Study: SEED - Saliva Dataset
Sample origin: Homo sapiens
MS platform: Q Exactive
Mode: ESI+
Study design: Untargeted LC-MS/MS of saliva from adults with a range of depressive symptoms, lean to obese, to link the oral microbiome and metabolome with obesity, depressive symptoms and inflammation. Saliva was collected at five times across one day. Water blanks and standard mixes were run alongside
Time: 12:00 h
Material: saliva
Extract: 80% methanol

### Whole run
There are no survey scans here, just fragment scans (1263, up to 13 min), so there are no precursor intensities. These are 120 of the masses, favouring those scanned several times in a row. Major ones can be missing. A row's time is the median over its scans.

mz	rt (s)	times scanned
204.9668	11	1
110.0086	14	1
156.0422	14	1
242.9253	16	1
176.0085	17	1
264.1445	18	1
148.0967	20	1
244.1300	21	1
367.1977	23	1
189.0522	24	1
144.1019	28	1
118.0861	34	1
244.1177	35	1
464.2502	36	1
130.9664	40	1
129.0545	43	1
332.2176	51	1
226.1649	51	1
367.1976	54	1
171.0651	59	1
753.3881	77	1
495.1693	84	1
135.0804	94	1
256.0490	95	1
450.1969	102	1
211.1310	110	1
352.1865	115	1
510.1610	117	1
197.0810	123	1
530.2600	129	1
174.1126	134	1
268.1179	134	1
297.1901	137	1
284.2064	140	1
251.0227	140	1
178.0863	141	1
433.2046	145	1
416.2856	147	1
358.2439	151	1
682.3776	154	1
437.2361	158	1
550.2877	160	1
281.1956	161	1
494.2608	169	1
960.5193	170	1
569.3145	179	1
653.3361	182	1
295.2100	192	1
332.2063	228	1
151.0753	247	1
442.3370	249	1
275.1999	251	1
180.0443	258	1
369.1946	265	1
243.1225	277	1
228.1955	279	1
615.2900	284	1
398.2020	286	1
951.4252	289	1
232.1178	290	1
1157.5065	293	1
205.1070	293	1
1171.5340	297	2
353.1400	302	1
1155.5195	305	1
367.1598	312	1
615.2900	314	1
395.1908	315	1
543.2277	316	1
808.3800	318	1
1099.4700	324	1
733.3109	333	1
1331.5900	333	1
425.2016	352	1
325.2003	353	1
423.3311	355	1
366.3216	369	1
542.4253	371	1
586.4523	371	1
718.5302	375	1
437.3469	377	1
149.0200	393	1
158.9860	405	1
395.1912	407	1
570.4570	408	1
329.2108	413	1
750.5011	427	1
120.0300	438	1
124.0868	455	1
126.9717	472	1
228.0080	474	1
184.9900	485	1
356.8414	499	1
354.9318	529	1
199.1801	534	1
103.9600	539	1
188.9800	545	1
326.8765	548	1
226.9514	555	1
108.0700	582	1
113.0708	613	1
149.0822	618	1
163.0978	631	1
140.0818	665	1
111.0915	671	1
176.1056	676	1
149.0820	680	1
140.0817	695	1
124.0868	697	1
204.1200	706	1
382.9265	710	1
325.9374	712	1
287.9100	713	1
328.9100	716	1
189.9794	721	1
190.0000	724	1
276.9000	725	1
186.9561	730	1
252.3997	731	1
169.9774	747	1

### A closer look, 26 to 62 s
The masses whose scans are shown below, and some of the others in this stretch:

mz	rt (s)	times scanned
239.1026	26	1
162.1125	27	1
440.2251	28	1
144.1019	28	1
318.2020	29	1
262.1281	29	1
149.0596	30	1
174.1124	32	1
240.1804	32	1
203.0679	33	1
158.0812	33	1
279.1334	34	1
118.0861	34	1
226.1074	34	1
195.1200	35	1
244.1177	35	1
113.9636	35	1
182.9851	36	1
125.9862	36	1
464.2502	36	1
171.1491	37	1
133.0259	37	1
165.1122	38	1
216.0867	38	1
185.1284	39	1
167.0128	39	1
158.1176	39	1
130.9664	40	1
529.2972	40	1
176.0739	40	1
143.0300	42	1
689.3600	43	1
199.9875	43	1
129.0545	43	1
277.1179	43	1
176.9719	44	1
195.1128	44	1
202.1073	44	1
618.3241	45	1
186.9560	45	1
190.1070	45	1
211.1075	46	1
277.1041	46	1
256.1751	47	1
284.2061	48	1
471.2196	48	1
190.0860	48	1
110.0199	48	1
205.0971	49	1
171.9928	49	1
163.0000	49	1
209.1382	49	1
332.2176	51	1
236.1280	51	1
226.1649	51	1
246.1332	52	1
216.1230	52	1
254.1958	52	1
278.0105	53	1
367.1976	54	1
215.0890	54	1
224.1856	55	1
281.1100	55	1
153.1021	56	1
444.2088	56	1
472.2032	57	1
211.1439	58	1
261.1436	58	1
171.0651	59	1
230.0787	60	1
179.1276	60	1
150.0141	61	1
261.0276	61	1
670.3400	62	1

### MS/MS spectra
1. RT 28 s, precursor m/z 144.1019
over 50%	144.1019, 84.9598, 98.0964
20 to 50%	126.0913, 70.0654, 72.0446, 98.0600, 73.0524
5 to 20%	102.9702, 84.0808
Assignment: Composition C7H14NO2+; not identified further. Confidence 0.99.
Peak formulas, by exact mass: 70.0654: C4H8N+ loss of C3H6O2; 72.0446: C3H6NO+ loss of C4H8O; 84.0808: C5H10N+ loss of C2H4O2; 98.0600: C5H8NO+ loss of C2H6O; 98.0964: C6H12N+ loss of CH2O2; 126.0913: C7H12NO+ loss of H2O; 144.1019: C7H14NO2+ precursor

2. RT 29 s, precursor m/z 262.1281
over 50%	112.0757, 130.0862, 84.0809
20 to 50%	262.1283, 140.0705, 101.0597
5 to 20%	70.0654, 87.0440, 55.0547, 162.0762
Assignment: C11H20NO6+; most likely C11H19NO6 as [M+H]+. No structure assigned. Confidence 0.96.
Peak formulas, by exact mass: 55.0547: C4H7+; 70.0654: C4H8N+; 84.0809: C5H10N+; 87.0440: C4H7O2+; 101.0597: C5H9O2+; 112.0757: C6H10NO+; 130.0862: C6H12NO2+; 140.0705: C7H10NO2+; 162.0762: C6H12NO4+; 262.1283: C11H20NO6+ precursor

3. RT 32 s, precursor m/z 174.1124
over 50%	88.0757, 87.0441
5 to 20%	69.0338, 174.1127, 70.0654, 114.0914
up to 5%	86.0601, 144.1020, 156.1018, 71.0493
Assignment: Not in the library, but it fragments like 3-hydroxybutyroyl alanine (CC(O)CC(=O)NC(C)C(=O)O) offset by -1.9793 = +CH2 -O. Likely C8H15NO3, observed as [M+H]+. The link is tentative.
Peak formulas, by exact mass: 69.0338: C4H5O+; 86.0601: C4H8NO+ loss of C4H8O2; 87.0441: C4H7O2+ loss of C4H9NO; 88.0757: C4H10NO+ loss of C4H6O2; 114.0914: C6H12NO+ loss of C2H4O2; 156.1018: C8H14NO2+ loss of H2O; 174.1127: C8H16NO3+ precursor

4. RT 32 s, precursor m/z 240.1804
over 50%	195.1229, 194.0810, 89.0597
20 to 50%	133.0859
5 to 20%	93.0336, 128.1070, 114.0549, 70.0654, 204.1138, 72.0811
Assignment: C10H26NO5+; most likely C10H22O5 as [M+NH4]+. No structure assigned. This scan alone may not settle the call. Confidence 0.91.
Possible structures for C10H22O5 [M+NH4]+ (probability): 3,6,9,12-Tetraoxatetradecan-1-ol, CCOCCOCCOCCOCCO 0.46; something else 0.54
Peak formulas, by exact mass: 89.0597: C4H9O2+; 93.0336: C6H5O+; 195.1229: C8H19O5+ loss of C2H7N

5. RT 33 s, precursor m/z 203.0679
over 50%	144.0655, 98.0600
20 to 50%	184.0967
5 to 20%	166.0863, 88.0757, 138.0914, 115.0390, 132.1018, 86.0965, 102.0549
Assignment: Low-mass fragments fit 144.0655 C6H10NO3+, 115.0390 C5H7O3+, 102.0549 C4H8NO2+, 98.0600 C5H8NO+, 88.0757 C4H10NO+, 86.0965 C5H12N+. No formula scored well. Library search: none.

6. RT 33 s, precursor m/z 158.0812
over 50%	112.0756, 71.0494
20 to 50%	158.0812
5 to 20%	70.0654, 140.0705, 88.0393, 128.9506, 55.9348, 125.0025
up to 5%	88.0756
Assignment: C7H12NO3+; most likely C7H11NO3 as [M+H]+. No structure assigned. Confidence 0.85.
Peak formulas, by exact mass: 70.0654: C4H8N+ loss of C3H4O3; 71.0494: C4H7O+ loss of C3H5NO2; 88.0393: C3H6NO2+ loss of C4H6O; 88.0756: C4H10NO+ loss of C3H2O2; 112.0756: C6H10NO+ loss of CH2O2; 140.0705: C7H10NO2+ loss of H2O; 158.0812: C7H12NO3+ precursor

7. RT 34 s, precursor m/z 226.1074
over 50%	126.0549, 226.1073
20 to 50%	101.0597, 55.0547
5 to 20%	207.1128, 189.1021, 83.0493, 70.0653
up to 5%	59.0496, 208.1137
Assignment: Composition C11H16NO4+; not identified further. Confidence 0.97.
Peak formulas, by exact mass: 55.0547: C4H7+; 59.0496: C3H7O+; 70.0653: C4H8N+; 83.0493: C5H7O+; 101.0597: C5H9O2+; 126.0549: C6H8NO2+; 226.1073: C11H16NO4+ precursor

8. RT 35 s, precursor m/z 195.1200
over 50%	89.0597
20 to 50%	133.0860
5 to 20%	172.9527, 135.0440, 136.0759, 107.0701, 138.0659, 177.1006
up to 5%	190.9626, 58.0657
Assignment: No formula scored well. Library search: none.

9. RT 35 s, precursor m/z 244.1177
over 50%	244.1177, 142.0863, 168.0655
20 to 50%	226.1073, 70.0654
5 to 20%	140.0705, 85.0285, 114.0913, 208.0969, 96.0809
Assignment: Composition C11H18NO5+; not identified further. Confidence 0.99.
Peak formulas, by exact mass: 70.0654: C4H8N+; 85.0285: C4H5O2+; 96.0809: C6H10N+; 114.0913: C6H12NO+; 140.0705: C7H10NO2+; 142.0863: C7H12NO2+; 168.0655: C8H10NO3+ loss of C3H8O2; 208.0969: C11H14NO3+ loss of 2 H2O; 226.1073: C11H16NO4+ loss of H2O; 244.1177: C11H18NO5+ precursor

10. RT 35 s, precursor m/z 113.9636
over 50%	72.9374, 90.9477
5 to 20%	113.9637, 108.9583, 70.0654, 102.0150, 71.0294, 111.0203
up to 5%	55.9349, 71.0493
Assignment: Likely iron adduct ion: FeC2H4NO+. Confidence 0.97.

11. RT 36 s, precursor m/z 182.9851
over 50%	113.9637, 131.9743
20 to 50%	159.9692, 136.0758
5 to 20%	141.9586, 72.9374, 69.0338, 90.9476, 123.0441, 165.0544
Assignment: Likely iron adduct ion: FeC5H7N2O2+. Confidence 0.77.

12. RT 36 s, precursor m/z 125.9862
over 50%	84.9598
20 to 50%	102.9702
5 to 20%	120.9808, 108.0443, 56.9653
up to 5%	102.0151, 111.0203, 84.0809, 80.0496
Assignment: Likely calcium adduct ion: CaC3H4NO2+. Confidence 0.65.

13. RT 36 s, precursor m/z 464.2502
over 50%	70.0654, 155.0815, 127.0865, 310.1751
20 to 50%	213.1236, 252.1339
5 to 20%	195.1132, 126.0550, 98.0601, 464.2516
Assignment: Likely NCC(=O)N1CCCC1C(=O)N1CCCC1C(=O)N1CCCC1C(=O)N1CCCC1C(=O)O or a close isomer (C22H33N5O6, [M+H]+). Confidence 0.75. Likely class: Polypeptides.
Peak formulas, by exact mass: 70.0654: C4H8N+; 98.0601: C5H8NO+; 126.0550: C6H8NO2+; 127.0865: C6H11N2O+; 155.0815: C7H11N2O2+; 195.1132: C10H15N2O2+; 213.1236: C10H17N2O3+; 252.1339: C12H18N3O3+; 310.1751: C15H24N3O4+; 464.2516: C22H34N5O6+ precursor

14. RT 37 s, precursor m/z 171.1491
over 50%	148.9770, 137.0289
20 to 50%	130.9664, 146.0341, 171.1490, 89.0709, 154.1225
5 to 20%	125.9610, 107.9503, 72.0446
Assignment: C9H19N2O+; most likely C9H18N2O as [M+H]+. No structure assigned. Some main peaks are unassigned, so the spectrum may be mixed.

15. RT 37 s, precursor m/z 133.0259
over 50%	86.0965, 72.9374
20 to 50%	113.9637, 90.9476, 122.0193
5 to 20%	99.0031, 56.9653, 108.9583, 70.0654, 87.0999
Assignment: No formula scored well. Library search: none.

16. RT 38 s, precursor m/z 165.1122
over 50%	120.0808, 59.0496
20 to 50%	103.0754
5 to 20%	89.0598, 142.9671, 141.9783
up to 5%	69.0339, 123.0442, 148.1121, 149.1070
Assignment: Low-mass fragments fit 120.0808 C8H10N+, 103.0754 C5H11O2+, 89.0598 C4H9O2+, 59.0496 C3H7O+. Commonly read as 120.0808 (phenylalanine immonium), 89.0598 (polyethylene glycol unit), though other structures fit. No formula scored well. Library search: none.

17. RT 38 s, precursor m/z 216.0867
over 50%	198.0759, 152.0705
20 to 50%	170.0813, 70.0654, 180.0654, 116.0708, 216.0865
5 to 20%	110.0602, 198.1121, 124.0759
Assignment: C9H14NO5+; most likely C9H13NO5 as [M+H]+. No structure assigned. Confidence 0.77.
Peak formulas, by exact mass: 70.0654: C4H8N+; 110.0602: C6H8NO+; 116.0708: C5H10NO2+; 124.0759: C7H10NO+ loss of C2H4O4; 152.0705: C8H10NO2+ loss of CH2O2 + H2O; 170.0813: C8H12NO3+ loss of CH2O2; 180.0654: C9H10NO3+ loss of 2 H2O; 198.0759: C9H12NO4+ loss of H2O; 216.0865: C9H14NO5+ precursor

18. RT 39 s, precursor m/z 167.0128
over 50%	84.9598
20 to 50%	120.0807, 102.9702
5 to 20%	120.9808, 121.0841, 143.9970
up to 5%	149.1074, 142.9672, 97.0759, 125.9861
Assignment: Likely calcium adduct ion: CaC5H7N2O2+. Confidence 0.86.

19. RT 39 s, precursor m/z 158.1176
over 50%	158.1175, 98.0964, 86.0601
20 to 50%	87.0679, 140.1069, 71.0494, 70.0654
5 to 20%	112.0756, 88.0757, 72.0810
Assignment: C8H16NO2+; most likely C8H15NO2 as [M+H]+. No structure assigned. Confidence 0.76.
Peak formulas, by exact mass: 70.0654: C4H8N+ loss of C4H8O2; 71.0494: C4H7O+ loss of C4H9NO; 72.0810: C4H10N+ loss of C4H6O2; 86.0601: C4H8NO+ loss of C4H8O; 88.0757: C4H10NO+ loss of C4H6O; 98.0964: C6H12N+ loss of C2H4O2; 112.0756: C6H10NO+ loss of C2H6O; 140.1069: C8H14NO+ loss of H2O; 158.1175: C8H16NO2+ precursor

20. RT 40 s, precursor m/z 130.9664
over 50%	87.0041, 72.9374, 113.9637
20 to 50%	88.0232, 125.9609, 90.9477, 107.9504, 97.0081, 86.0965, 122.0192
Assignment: Likely iron adduct ion: FeC2H5NO2+. Confidence 0.97.

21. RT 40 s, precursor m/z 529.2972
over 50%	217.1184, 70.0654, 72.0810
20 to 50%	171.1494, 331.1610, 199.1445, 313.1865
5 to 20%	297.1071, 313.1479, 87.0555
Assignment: C23H41N6O8+; most likely C23H40N6O8 as [M+H]+. No structure assigned. Confidence 0.98.
Possible structures for C23H40N6O8 [M+H]+ (probability): CC(C)C(N)C(=O)NC(C(=O)NC(CC(N)=O)C(=O)N1CCCC1C(=O)NC(C(=O)O)C(C)O)C(C)C (in silico) 0.17; something else 0.83
Peak formulas, by exact mass: 70.0654: C4H8N+; 72.0810: C4H10N+; 87.0555: C3H7N2O+; 171.1494: C9H19N2O+; 199.1445: C10H19N2O2+; 217.1184: C9H17N2O4+; 331.1610: C13H23N4O6+

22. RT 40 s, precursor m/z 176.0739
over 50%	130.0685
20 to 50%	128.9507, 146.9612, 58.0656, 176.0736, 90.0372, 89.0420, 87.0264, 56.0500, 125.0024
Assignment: C7H14NO2S+; most likely C7H13NO2S as [M+H]+. No structure assigned. This scan alone may not settle the call. Confidence 0.72.
Possible structures for C7H13NO2S [M+H]+ (probability): 2,2-dimethyl-1,3-thiazinane-4-carboxylic acid, CC1(C)NC(C(=O)O)CCS1 0.42; 2-ethyl-1,3-thiazinane-4-carboxylic acid, CCC1NC(C(=O)O)CCS1 0.10; something else 0.48
Peak formulas, by exact mass: 56.0500: C3H6N+; 58.0656: C3H8N+; 87.0264: C4H7S+ loss of C3H7NO2; 89.0420: C4H9S+ loss of C3H5NO2; 90.0372: C3H8NS+ loss of C4H6O2; 130.0685: C6H12NS+ loss of CH2O2; 176.0736: C7H14NO2S+ precursor

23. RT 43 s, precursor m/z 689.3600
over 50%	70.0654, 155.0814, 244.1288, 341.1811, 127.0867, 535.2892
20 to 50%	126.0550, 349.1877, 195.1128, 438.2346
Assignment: C32H49N8O9+; most likely C32H48N8O9 as [M+H]+. No structure assigned. Confidence 0.99.
Possible structures for C32H48N8O9 [M+H]+ (probability): NCC(=O)N1CCCC1C(=O)N1CCCC1C(=O)N1CCCC1C(=O)N1CCCC1C(=O)N1CCCC1C(=O)NC(CCC(N)=O)C(=O)O (in silico) 0.22; something else 0.78
Peak formulas, by exact mass: 70.0654: C4H8N+; 126.0550: C6H8NO2+; 127.0867: C6H11N2O+; 155.0814: C7H11N2O2+; 195.1128: C10H15N2O2+; 244.1288: C10H18N3O4+; 438.2346: C20H32N5O6+

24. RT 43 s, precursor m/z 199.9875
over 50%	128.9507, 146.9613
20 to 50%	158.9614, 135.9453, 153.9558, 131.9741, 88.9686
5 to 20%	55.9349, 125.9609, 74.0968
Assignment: Reads as inorganic or metal-containing ion. Confidence 0.80.

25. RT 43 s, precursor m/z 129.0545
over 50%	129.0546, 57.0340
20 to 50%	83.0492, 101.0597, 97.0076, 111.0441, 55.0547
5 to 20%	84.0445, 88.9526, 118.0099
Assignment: Mass differences fit H2O to 111.0441, CO to 101.0597, CH2O2 to 83.0492, C2H2O3 to 55.0547. Low-mass fragments fit 111.0441 C6H7O2+, 101.0597 C5H9O2+, 84.0445 C4H6NO+, 83.0492 C5H7O+, 57.0340 C3H5O+, 55.0547 C4H7+. Commonly read as 84.0445 (glutamate or glutamine fragment), though other structures fit. No formula scored well. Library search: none.

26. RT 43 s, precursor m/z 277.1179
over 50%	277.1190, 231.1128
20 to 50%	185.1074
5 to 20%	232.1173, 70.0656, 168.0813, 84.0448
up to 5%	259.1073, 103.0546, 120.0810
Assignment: C14H17N2O4+; most likely C14H16N2O4 as [M+H]+. No structure assigned. Confidence 0.93.
Possible structures for C14H16N2O4 [M+H]+ (probability): N#CCCC(NC(Cc1ccccc1)C(=O)O)C(=O)O (in silico) 0.16; something else 0.84
Peak formulas, by exact mass: 70.0656: C4H8N+; 84.0448: C4H6NO+; 168.0813: C12H10N+; 185.1074: C12H13N2+ loss of C2H4O4; 231.1128: C13H15N2O2+ loss of CH2O2; 259.1073: C14H15N2O3+ loss of H2O; 277.1190: C14H17N2O4+ precursor

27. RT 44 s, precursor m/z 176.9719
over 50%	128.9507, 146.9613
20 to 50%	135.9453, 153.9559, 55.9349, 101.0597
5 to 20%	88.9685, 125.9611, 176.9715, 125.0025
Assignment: Reads as inorganic or metal-containing ion. Confidence 0.80.

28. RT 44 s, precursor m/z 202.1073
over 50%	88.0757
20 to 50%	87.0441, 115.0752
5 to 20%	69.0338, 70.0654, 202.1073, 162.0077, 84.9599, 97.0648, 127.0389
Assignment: Composition C9H16NO4+; not identified further. Confidence 1.00.
Peak formulas, by exact mass: 69.0338: C4H5O+; 70.0654: C4H8N+; 87.0441: C4H7O2+; 88.0757: C4H10NO+; 97.0648: C6H9O+; 115.0752: C6H11O2+ loss of C3H5NO2; 127.0389: C6H7O3+ loss of C3H9NO; 202.1073: C9H16NO4+ precursor

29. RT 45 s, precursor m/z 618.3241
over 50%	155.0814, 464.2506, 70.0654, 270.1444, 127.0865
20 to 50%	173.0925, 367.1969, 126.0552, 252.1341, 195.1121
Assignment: C29H44N7O8+; most likely C29H43N7O8 as [M+H]+. No structure assigned. Confidence 0.98.
Possible structures for C29H43N7O8 [M+H]+ (probability): NCC(=O)N1CCCC1C(=O)N1CCCC1C(=O)N1CCCC1C(=O)N1CCCC1C(=O)N1CCCC1C(=O)NCC(=O)O (in silico) 0.20; something else 0.80
Peak formulas, by exact mass: 70.0654: C4H8N+; 126.0552: C6H8NO2+; 127.0865: C6H11N2O+; 155.0814: C7H11N2O2+; 173.0925: C7H13N2O3+; 195.1121: C10H15N2O2+; 252.1341: C12H18N3O3+; 270.1444: C12H20N3O4+; 367.1969: C17H27N4O5+; 464.2506: C22H34N5O6+

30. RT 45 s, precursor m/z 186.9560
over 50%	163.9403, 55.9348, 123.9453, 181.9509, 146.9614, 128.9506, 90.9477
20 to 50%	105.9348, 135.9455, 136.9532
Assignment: Reads as inorganic or metal-containing ion. Confidence 0.80.

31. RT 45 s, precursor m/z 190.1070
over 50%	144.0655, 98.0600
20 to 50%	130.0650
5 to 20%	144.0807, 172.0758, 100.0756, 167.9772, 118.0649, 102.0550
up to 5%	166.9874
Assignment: Composition C8H16NO4+; not identified further. Confidence 1.00.
Peak formulas, by exact mass: 98.0600: C5H8NO+ loss of C3H8O3; 100.0756: C5H10NO+ loss of C3H6O3; 102.0550: C4H8NO2+ loss of C4H8O2; 118.0649: C8H8N+; 144.0655: C6H10NO3+ loss of C2H6O

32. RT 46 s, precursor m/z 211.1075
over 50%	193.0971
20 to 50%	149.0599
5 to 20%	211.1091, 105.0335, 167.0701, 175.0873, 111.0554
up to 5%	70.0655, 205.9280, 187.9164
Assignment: C10H15N2O3+; most likely C10H14N2O3 as [M+H]+. No structure assigned. Confidence 0.72.
Peak formulas, by exact mass: 105.0335: C7H5O+; 111.0554: C5H7N2O+; 149.0599: C9H9O2+ loss of CH6N2O; 167.0701: C9H11O3+ loss of CH4N2; 175.0873: C10H11N2O+ loss of 2 H2O; 193.0971: C10H13N2O2+ loss of H2O; 211.1091: C10H15N2O3+ precursor

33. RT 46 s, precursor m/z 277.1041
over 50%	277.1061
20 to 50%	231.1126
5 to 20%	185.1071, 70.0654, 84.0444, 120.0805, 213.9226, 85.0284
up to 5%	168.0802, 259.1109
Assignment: Low-mass fragments fit 120.0805 C8H10N+, 85.0284 C4H5O2+, 84.0444 C4H6NO+, 70.0654 C4H8N+. Commonly read as 120.0805 (phenylalanine immonium), 84.0444 (glutamate or glutamine fragment), 70.0654 (proline immonium), though other structures fit. No formula scored well. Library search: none.

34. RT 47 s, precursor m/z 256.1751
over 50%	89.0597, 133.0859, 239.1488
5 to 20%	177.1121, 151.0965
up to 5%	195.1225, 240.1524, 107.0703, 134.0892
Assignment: Likely pentaethylene glycol, OCCOCCOCCOCCOCCO or a close isomer (C10H22O6, [M+NH4]+). Confidence 0.75.
Possible structures for C10H22O6 [M+NH4]+ (probability): pentaethylene glycol, OCCOCCOCCOCCOCCO 0.46; something else 0.54
Peak formulas, by exact mass: 89.0597: C4H9O2+; 133.0859: C6H13O3+; 151.0965: C6H15O4+; 177.1121: C8H17O4+; 239.1488: C10H23O6+ loss of NH3

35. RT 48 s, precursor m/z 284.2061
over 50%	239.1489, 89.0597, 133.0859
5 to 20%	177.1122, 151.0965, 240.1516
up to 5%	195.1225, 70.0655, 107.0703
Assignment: Tentatively 3,6,9,12,15-Pentaoxaheptadecan-1-ol, CCOCCOCCOCCOCCOCCO (C12H26O6, [M+NH4]+). Confidence 0.55.
Possible structures for C12H26O6 [M+NH4]+ (probability): 3,6,9,12,15-Pentaoxaheptadecan-1-ol, CCOCCOCCOCCOCCOCCO 0.55; something else 0.45
Peak formulas, by exact mass: 89.0597: C4H9O2+; 133.0859: C6H13O3+; 151.0965: C6H15O4+; 195.1225: C8H19O5+ loss of C4H11NO; 239.1489: C10H23O6+ loss of C2H7N

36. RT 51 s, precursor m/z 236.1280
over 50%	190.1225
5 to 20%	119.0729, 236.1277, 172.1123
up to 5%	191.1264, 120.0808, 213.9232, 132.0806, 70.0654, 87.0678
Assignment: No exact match. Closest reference: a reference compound, O=C(O)C(Cc1ccccc1)NCC(O)C(O)CO ([M+H]+ 270.1336), shifted by -34.0055 (-H2O2). Ion C13H18NO3+, neutral C13H17NO3. The formula is firmer than the structure.
Peak formulas, by exact mass: 70.0654: C4H8N+; 120.0808: C8H10N+; 132.0806: C9H10N+; 172.1123: C12H14N+ loss of CH2O2 + H2O; 190.1225: C12H16NO+ loss of CH2O2; 236.1277: C13H18NO3+ precursor

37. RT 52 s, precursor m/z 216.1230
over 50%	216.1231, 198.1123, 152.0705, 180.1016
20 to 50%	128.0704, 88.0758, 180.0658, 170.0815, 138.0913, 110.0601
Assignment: C10H18NO4+; most likely C10H17NO4 as [M+H]+. No structure assigned. Confidence 0.84.
Peak formulas, by exact mass: 88.0758: C4H10NO+; 110.0601: C6H8NO+; 128.0704: C6H10NO2+ loss of C4H8O2; 138.0913: C8H12NO+ loss of C2H6O3; 152.0705: C8H10NO2+; 170.0815: C8H12NO3+ loss of C2H6O; 180.1016: C10H14NO2+ loss of 2 H2O; 198.1123: C10H16NO3+ loss of H2O; 216.1231: C10H18NO4+ precursor

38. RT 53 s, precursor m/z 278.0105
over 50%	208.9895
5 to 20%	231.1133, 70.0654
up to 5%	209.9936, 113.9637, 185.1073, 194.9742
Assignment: Likely iron adduct ion: FeC8H15N2O3Cl+. Confidence 0.78.

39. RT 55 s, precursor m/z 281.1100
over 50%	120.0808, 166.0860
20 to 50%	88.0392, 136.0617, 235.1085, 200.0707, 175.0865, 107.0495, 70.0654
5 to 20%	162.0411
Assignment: Low-mass fragments fit 162.0411 C6H4N5O+, 120.0808 C8H10N+, 107.0495 C7H7O+, 88.0392 C3H6NO2+, 70.0654 C4H8N+. Commonly read as 120.0808 (phenylalanine immonium), 70.0654 (proline immonium), though other structures fit. No formula scored well. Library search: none.

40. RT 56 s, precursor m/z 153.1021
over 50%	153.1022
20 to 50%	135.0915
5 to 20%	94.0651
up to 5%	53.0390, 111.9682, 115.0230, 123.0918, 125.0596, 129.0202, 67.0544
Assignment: C8H13N2O+; most likely C8H12N2O as [M+H]+. No structure assigned. Confidence 0.94.
Possible structures for C8H12N2O [M+H]+ (probability): (3,5,6-trimethylpyrazin-2-yl)methanol, Cc1nc(C)c(CO)nc1C 0.41; (2,4,6-trimethylpyrimidin-5-yl)methanol, Cc1nc(C)c(CO)c(C)n1 0.09; something else 0.50
Peak formulas, by exact mass: 53.0390: C4H5+; 94.0651: C6H8N+ loss of C2H5NO; 123.0918: C7H11N2+ loss of CH2O; 135.0915: C8H11N2+ loss of H2O; 153.1022: C8H13N2O+ precursor

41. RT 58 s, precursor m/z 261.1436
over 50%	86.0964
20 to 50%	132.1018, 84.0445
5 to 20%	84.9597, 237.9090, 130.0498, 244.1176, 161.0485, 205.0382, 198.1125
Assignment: Tentatively gamma-Glutamylleucine, CC(C)CC(NC(=O)CCC(N)C(=O)O)C(=O)O or a related isomer (C11H20N2O5, [M+H]+). Confidence 0.55.
Peak formulas, by exact mass: 84.0445: C4H6NO+; 86.0964: C5H12N+; 130.0498: C5H8NO3+; 132.1018: C6H14NO2+; 198.1125: C10H16NO3+ loss of CH5NO2; 244.1176: C11H18NO5+ loss of NH3

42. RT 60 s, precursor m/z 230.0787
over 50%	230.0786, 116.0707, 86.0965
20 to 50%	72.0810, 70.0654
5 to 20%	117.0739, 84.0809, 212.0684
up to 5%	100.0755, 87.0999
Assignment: Composition C11H13NNaO3+; not identified further. This ion alone may not settle the call. Confidence 0.92.
Peak formulas, by exact mass: 70.0654: C4H8N+; 72.0810: C4H10N+; 84.0809: C5H10N+; 100.0755: C5H10NO+; 116.0707: C5H10NO2+; 212.0684: C11H11NNaO2+ loss of H2O; 230.0786: C11H13NNaO3+ precursor

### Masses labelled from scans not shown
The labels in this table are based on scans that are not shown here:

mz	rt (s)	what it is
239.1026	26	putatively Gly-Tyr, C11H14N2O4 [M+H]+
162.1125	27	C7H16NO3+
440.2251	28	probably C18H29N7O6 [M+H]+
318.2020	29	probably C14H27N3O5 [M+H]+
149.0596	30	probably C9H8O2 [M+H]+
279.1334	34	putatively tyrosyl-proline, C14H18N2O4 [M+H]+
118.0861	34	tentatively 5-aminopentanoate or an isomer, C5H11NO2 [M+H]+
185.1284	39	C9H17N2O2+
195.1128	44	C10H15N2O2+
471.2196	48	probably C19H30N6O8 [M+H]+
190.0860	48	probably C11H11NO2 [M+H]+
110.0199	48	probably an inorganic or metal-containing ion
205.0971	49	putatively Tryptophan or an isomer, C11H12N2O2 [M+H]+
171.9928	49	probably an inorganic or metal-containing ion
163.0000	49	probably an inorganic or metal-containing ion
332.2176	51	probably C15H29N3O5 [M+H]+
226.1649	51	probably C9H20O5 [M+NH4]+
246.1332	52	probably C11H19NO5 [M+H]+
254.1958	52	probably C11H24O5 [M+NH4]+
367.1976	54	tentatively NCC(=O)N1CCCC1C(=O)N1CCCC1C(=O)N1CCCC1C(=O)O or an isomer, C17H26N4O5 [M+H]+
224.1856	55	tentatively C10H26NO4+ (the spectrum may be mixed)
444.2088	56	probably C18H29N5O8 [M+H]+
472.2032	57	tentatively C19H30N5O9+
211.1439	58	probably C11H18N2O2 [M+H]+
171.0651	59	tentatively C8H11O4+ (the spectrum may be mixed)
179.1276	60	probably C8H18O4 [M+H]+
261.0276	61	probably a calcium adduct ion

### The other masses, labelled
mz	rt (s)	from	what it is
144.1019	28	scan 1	C7H14NO2+
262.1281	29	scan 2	probably C11H19NO6 [M+H]+
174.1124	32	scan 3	probably C8H15NO3 [M+H]+
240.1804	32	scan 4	probably C10H22O5 [M+NH4]+
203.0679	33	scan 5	unlabelled
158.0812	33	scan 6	probably C7H11NO3 [M+H]+
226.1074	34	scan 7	C11H16NO4+
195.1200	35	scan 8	unlabelled
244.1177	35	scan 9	C11H18NO5+
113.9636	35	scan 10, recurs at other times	probably an iron adduct ion (perhaps background, or a peak's tail)
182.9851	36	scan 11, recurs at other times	probably an iron adduct ion (perhaps background, or a peak's tail)
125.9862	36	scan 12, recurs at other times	probably a calcium adduct ion (perhaps background, or a peak's tail)
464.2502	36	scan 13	likely NCC(=O)N1CCCC1C(=O)N1CCCC1C(=O)N1CCCC1C(=O)N1CCCC1C(=O)O or an isomer, C22H33N5O6 [M+H]+
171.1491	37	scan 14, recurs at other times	probably C9H18N2O [M+H]+ (the spectrum may be mixed) (perhaps background, or a peak's tail)
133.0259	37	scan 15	unlabelled
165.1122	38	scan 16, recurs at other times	unlabelled (perhaps background, or a peak's tail)
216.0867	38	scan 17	probably C9H13NO5 [M+H]+
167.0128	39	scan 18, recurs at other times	probably a calcium adduct ion (perhaps background, or a peak's tail)
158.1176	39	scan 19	probably C8H15NO2 [M+H]+
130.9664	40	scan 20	probably an iron adduct ion
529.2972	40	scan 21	probably C23H40N6O8 [M+H]+
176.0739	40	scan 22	probably C7H13NO2S [M+H]+
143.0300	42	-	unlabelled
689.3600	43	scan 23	probably C32H48N8O9 [M+H]+
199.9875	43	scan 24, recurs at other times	probably an inorganic or metal-containing ion (perhaps background, or a peak's tail)
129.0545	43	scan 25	unlabelled
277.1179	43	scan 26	probably C14H16N2O4 [M+H]+
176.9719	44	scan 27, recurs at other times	probably an inorganic or metal-containing ion (perhaps background, or a peak's tail)
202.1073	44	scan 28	C9H16NO4+
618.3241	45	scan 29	probably C29H43N7O8 [M+H]+
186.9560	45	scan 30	probably an inorganic or metal-containing ion
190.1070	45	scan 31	C8H16NO4+
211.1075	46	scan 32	probably C10H14N2O3 [M+H]+
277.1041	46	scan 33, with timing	probably [M+K]+ of the molecule that gives 256.1751 (likely pentaethylene glycol or an isomer), usually a lab contaminant
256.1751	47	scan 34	likely pentaethylene glycol or an isomer, C10H22O6 [M+NH4]+, usually a lab contaminant
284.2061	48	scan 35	tentatively 3,6,9,12,15-Pentaoxaheptadecan-1-ol, C12H26O6 [M+NH4]+, usually a lab contaminant
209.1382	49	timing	probably [M+H]+ of the molecule that gives 226.1649 (C9H20O5)
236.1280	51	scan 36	probably C13H17NO3 [M+H]+
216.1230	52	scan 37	probably C10H17NO4 [M+H]+
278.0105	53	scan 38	probably an iron adduct ion
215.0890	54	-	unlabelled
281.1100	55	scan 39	unlabelled
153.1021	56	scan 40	probably C8H12N2O [M+H]+
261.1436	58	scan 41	tentatively gamma-Glutamylleucine or an isomer, C11H20N2O5 [M+H]+
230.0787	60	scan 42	probably C11H13NNaO3+
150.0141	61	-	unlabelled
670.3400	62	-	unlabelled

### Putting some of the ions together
- At 47 s, 2 masses probably come from one molecule, likely pentaethylene glycol or an isomer (C10H22O6), usually a lab contaminant: 256.1751 [M+NH4]+ and 277.1041 [M+K]+.
- At 51 s, 2 masses probably come from one molecule, C9H20O5: 226.1649 [M+NH4]+ and 209.1382 [M+H]+.